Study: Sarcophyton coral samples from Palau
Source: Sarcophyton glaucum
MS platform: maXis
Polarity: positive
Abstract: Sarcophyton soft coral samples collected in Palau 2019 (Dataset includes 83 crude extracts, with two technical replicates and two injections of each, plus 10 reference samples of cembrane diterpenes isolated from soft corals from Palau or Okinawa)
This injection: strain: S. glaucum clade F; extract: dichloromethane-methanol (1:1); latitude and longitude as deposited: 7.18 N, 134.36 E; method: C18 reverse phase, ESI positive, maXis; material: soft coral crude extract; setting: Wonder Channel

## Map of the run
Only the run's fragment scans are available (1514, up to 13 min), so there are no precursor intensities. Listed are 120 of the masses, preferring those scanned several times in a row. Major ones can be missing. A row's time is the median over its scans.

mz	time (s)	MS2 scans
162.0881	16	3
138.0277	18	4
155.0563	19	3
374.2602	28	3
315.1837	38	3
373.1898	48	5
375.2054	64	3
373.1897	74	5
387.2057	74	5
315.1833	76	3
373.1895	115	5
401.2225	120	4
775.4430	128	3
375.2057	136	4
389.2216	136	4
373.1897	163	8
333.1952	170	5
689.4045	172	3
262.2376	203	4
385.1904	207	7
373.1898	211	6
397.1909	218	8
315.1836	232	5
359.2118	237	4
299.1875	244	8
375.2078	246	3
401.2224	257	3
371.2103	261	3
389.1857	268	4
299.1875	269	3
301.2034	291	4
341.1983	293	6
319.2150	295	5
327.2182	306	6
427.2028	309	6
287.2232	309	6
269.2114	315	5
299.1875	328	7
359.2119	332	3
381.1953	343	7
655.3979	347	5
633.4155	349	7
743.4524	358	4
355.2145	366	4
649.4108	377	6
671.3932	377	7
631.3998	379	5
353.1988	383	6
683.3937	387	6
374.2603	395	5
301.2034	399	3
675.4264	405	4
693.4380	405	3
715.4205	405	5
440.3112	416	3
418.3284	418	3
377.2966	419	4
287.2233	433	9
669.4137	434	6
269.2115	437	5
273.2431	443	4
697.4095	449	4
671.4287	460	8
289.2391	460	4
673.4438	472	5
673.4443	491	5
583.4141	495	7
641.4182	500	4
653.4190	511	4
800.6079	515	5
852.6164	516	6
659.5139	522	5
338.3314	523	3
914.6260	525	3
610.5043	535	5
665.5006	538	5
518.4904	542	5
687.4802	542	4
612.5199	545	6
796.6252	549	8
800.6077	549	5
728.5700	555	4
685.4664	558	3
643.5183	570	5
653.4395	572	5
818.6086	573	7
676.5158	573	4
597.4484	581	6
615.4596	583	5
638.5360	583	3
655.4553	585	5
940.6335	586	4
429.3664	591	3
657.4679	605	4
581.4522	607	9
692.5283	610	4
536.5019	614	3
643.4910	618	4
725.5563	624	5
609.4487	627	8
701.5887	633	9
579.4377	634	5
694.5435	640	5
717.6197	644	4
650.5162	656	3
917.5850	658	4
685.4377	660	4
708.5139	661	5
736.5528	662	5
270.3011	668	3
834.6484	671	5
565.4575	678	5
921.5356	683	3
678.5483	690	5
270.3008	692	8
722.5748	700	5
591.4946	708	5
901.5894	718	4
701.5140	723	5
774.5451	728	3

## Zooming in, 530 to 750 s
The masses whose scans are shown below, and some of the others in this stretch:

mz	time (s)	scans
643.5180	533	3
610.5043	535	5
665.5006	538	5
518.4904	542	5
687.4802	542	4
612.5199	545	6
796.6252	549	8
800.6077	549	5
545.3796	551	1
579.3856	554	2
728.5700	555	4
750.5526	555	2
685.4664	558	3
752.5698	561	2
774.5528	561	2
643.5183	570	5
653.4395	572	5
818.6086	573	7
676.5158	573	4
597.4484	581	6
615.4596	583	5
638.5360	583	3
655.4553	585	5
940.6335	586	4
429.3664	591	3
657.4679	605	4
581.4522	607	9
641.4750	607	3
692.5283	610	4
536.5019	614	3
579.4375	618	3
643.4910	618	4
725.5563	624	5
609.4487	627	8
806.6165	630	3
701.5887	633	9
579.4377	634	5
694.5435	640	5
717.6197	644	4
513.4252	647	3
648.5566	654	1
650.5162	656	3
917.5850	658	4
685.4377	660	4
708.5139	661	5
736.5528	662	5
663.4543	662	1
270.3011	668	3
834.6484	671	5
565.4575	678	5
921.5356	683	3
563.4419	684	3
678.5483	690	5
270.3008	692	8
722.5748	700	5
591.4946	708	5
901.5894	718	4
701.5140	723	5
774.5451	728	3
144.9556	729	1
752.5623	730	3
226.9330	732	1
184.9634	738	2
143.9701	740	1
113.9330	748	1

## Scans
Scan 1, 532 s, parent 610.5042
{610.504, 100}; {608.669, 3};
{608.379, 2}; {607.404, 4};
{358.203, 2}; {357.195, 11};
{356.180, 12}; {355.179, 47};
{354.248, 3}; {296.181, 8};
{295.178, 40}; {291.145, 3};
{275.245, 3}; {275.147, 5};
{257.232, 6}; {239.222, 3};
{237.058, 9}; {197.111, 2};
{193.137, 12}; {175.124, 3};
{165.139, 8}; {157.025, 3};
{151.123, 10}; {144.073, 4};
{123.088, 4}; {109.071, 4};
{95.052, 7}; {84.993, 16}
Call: By mass alone: 165.139 C10H17N2+, 151.123 C9H15N2+.

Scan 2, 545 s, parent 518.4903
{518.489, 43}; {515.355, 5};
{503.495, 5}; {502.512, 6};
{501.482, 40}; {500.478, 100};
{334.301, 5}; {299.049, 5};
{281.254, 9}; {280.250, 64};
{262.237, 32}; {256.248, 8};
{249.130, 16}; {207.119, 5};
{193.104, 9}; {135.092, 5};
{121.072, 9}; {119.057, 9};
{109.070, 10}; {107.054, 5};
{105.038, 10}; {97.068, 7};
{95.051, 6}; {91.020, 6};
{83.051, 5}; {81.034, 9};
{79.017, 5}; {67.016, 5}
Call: Neutral losses: H2O to 500.478. By mass alone: 81.034 C5H5O+.

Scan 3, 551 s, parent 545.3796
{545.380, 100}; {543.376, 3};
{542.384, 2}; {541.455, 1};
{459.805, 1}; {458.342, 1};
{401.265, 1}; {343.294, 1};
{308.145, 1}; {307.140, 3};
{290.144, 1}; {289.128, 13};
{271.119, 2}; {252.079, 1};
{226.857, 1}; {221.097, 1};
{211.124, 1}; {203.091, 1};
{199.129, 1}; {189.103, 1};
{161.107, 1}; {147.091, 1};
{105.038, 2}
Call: By mass alone: 161.107 C10H13N2+.

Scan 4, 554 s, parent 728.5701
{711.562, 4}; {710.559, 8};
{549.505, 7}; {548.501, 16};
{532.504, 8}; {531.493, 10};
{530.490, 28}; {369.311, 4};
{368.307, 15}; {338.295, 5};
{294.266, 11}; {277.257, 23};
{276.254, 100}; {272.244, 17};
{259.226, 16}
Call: Best ion formula, uncertain: C41H78NO9+. This scan alone may not settle the call.

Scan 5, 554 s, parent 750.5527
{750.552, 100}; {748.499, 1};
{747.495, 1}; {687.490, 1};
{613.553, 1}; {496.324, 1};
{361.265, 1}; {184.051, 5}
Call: Best ion formula, uncertain: C41H77NNaO9+. This ion alone may not settle the call.

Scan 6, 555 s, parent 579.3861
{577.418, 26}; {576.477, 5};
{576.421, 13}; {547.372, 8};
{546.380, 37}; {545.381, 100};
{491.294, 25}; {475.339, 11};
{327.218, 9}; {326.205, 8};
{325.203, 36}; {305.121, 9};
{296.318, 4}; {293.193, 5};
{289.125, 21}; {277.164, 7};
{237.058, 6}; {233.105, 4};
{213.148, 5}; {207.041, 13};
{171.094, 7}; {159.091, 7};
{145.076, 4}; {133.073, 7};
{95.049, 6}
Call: By mass alone: 95.049 C6H7O+.

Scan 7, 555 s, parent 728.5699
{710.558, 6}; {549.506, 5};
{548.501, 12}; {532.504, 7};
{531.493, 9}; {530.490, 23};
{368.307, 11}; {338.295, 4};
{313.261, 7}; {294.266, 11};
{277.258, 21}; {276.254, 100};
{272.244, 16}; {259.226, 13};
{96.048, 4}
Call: Likely the lipid HexCer 35:2;O3 (C41H77NO9, [M+H]+). This scan alone may not settle the call.
Assigned peaks: m/z 259.226 C15H31O3+; m/z 276.254 C15H34NO3+; m/z 368.307 C26H40O+•; m/z 710.558 C41H76NO8+ (H2O lost)

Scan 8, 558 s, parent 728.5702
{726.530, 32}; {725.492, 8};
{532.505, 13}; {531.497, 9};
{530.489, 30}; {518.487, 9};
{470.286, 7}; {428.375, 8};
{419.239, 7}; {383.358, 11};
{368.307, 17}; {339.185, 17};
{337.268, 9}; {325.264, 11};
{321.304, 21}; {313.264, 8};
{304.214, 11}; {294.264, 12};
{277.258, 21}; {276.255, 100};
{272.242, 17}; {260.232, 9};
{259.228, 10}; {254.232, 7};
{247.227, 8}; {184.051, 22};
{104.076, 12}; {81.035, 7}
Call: The ion is C41H78NO9+.

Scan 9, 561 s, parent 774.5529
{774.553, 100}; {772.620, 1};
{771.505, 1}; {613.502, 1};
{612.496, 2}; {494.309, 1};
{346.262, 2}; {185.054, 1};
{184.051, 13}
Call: Likely the lipid HexCer 37:4;O3 (C43H77NO9, [M+Na]+). This scan alone may not settle the call.
Assigned peaks: m/z 184.051 C12H8O2+•; m/z 612.496 C37H67NNaO4+; m/z 774.553 precursor

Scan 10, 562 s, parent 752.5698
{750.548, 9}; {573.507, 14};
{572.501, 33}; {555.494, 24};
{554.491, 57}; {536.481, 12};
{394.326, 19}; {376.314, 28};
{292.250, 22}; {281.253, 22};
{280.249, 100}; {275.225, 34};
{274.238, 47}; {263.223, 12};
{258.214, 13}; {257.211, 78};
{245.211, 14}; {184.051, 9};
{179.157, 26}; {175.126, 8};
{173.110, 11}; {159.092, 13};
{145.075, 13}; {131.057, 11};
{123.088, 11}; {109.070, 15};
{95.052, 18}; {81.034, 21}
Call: Elutes with scan 9, and together they fit one molecule, C43H77NO9, as [M+Na]+ there and [M+H]+ here. That would make the ion C43H78NO9+.
Assigned peaks: m/z 81.034 C5H5O+; m/z 245.211 C14H29O3+; m/z 257.211 C15H29O3+; m/z 263.223 C17H29NO+•; m/z 274.238 C15H32NO3+; m/z 275.225 C18H29NO+•; m/z 376.314 C28H40+•

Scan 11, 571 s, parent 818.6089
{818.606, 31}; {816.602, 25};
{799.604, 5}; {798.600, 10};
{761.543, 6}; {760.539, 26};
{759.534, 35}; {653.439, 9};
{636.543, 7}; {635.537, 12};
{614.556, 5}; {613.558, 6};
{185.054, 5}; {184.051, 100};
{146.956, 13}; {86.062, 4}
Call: Neutral losses: HF to 798.600, C3H9N to 759.534.

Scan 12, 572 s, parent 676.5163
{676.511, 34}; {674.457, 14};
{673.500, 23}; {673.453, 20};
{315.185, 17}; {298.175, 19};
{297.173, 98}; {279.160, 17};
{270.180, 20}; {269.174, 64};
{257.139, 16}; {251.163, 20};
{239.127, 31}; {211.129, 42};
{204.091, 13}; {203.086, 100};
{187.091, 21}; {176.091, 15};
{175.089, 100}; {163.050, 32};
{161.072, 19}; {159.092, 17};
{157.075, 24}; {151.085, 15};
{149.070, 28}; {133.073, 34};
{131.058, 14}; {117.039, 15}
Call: Unknown.

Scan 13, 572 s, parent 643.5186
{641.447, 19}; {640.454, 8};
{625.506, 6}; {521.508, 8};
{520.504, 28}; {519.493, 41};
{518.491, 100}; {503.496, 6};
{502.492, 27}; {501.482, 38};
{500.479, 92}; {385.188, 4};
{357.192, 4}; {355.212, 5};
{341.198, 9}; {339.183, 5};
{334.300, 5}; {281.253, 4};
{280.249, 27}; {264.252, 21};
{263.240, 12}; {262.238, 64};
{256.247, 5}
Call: Best ion formula, uncertain: C36H72N2O5P+. This ion alone may not settle the call.

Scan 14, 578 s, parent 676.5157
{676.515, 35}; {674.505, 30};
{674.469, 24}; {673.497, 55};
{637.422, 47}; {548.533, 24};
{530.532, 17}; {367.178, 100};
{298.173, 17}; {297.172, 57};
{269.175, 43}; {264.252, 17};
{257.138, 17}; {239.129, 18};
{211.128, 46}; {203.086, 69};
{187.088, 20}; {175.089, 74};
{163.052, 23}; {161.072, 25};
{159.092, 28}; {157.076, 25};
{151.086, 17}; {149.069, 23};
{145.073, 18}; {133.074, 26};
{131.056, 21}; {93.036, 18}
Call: By mass alone: 157.076 C10H9N2+.

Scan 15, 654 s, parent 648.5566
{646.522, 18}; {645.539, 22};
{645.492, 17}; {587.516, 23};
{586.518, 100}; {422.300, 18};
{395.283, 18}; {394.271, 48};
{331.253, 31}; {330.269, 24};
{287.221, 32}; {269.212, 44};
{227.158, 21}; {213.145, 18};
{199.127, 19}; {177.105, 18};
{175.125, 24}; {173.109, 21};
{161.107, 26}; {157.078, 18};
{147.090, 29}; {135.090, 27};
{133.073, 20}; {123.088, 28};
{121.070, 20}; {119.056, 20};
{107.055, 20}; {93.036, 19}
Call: By mass alone: 161.107 C10H13N2+.

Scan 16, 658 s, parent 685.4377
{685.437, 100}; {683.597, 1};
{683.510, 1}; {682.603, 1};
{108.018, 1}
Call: Best ion formula, uncertain: C42H63NaO4P+. This ion alone may not settle the call.

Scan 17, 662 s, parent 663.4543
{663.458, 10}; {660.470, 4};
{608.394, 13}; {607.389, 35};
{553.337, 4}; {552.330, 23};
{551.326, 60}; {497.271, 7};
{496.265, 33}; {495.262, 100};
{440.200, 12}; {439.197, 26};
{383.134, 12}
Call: The ion is C42H64O4P+. This scan alone may not settle the call.

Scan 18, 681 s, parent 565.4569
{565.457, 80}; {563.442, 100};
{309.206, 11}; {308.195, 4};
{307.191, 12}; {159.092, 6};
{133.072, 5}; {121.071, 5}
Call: Ranked ion formulas (unconfirmed): C33H61N2O5+, score 0.08.

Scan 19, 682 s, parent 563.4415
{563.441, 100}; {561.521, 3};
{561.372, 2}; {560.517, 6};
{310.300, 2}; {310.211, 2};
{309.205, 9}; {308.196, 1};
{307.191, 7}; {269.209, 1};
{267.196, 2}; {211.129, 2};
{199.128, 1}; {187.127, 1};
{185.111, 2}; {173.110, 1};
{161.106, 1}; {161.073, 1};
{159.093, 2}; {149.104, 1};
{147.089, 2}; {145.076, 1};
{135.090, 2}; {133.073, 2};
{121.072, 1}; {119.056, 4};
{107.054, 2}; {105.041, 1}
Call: By mass alone: 145.076 C9H9N2+.

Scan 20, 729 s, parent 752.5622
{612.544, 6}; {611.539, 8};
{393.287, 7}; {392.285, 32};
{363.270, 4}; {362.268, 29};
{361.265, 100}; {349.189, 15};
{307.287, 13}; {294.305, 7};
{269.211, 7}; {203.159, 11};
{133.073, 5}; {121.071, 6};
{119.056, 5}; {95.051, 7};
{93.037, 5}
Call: A weak lead: PE O-38:5, C43H78NO7P, [M+H]+. This scan alone may not settle the call.
Assigned peaks: m/z 269.211 C16H29O3+; m/z 611.539 C41H71O3+

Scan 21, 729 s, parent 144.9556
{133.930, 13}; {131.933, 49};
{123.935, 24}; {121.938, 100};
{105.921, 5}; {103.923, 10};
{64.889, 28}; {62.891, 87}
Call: Likely inorganic or metal-containing ion.

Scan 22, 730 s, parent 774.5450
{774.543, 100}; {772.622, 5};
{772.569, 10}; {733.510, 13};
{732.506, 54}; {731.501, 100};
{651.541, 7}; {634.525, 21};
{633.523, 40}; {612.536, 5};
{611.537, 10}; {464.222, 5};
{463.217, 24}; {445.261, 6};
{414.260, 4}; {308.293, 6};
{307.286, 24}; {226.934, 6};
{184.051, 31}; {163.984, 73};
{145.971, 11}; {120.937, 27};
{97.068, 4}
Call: Elutes with scan 20, and together they fit one molecule, C43H78NO7P, as [M+H]+ there and [M+Na]+ here. The ion is then C43H78NNaO7P+.
Assigned peaks: m/z 308.293 C18H39NNaO+; m/z 611.537 C39H72NaO3+; m/z 612.536 C40H70NO3+; m/z 732.506 C41H74NaO7P+•; m/z 774.543 precursor

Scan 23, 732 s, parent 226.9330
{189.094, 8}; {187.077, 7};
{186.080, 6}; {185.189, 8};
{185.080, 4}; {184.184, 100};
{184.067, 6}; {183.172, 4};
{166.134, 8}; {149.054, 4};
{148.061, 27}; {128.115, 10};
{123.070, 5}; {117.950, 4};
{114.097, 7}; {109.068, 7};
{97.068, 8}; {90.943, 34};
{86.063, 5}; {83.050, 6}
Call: Likely inorganic or metal-containing ion. This scan alone may not settle the call.

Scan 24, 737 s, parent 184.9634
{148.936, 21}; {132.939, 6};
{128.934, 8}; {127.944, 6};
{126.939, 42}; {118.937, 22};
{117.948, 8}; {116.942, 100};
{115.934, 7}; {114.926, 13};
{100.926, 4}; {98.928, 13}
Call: Likely inorganic or metal-containing ion.

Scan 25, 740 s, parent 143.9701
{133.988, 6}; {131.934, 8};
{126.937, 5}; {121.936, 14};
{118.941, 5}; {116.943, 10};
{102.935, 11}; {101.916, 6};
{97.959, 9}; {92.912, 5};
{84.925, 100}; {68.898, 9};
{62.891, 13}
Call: Likely inorganic or metal-containing ion.

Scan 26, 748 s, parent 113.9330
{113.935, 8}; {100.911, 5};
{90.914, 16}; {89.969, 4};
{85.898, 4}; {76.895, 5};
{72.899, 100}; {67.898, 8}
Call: Likely inorganic or metal-containing ion.

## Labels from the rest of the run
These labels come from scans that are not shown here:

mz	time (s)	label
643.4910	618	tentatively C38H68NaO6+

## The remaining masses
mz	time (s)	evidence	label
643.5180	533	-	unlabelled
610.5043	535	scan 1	unlabelled
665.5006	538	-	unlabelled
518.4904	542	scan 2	unlabelled
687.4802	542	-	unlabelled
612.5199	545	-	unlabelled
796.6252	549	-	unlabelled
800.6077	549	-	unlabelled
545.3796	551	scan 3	unlabelled
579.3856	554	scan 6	unlabelled
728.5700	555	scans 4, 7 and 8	likely HexCer 35:2;O3, C41H77NO9 [M+H]+
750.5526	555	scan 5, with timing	probably [M+Na]+ of the molecule that gives 728.5700 (likely HexCer 35:2;O3)
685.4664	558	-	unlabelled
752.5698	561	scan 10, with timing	probably [M+H]+ of the molecule that gives 774.5528 (likely HexCer 37:4;O3)
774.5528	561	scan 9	likely HexCer 37:4;O3, C43H77NO9 [M+Na]+
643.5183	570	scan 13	tentatively C36H72N2O5P+
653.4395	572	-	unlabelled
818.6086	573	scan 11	unlabelled
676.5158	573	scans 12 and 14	unlabelled
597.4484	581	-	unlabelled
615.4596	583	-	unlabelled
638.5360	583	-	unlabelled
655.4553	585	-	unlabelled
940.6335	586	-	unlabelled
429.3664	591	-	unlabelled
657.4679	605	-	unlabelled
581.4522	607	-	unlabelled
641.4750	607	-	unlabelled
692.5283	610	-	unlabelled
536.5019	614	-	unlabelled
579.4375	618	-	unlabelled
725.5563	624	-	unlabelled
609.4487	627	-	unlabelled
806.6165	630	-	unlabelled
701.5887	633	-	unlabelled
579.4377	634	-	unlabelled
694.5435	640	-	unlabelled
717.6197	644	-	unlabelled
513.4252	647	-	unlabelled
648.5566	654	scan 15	unlabelled
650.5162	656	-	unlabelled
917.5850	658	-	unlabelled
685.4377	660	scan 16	tentatively C42H63NaO4P+
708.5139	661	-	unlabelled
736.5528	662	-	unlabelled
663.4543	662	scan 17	probably C42H64O4P+
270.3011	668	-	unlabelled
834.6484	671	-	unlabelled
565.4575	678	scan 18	unlabelled
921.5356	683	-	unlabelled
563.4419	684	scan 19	unlabelled
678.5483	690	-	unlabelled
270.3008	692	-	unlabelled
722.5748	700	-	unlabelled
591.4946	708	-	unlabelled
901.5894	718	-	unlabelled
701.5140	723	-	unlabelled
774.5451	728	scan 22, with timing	probably [M+Na]+ of the molecule that gives 752.5623 (tentatively PE O-38:5)
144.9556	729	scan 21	probably an inorganic or metal-containing ion
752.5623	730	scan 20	tentatively PE O-38:5, C43H78NO7P [M+H]+
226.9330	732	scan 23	probably an inorganic or metal-containing ion
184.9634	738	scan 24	probably an inorganic or metal-containing ion
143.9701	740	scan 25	probably an inorganic or metal-containing ion
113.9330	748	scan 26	probably an inorganic or metal-containing ion

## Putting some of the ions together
- At 555 s, 2 masses probably come from one molecule, likely HexCer 35:2;O3 (C41H77NO9): 728.5700 [M+H]+ and 750.5526 [M+Na]+.
- At 561 s, 2 masses probably come from one molecule, likely HexCer 37:4;O3 (C43H77NO9): 774.5528 [M+Na]+ and 752.5698 [M+H]+.
- At 730 s, 2 masses probably come from one molecule, tentatively PE O-38:5 (C43H78NO7P): 752.5623 [M+H]+ and 774.5451 [M+Na]+.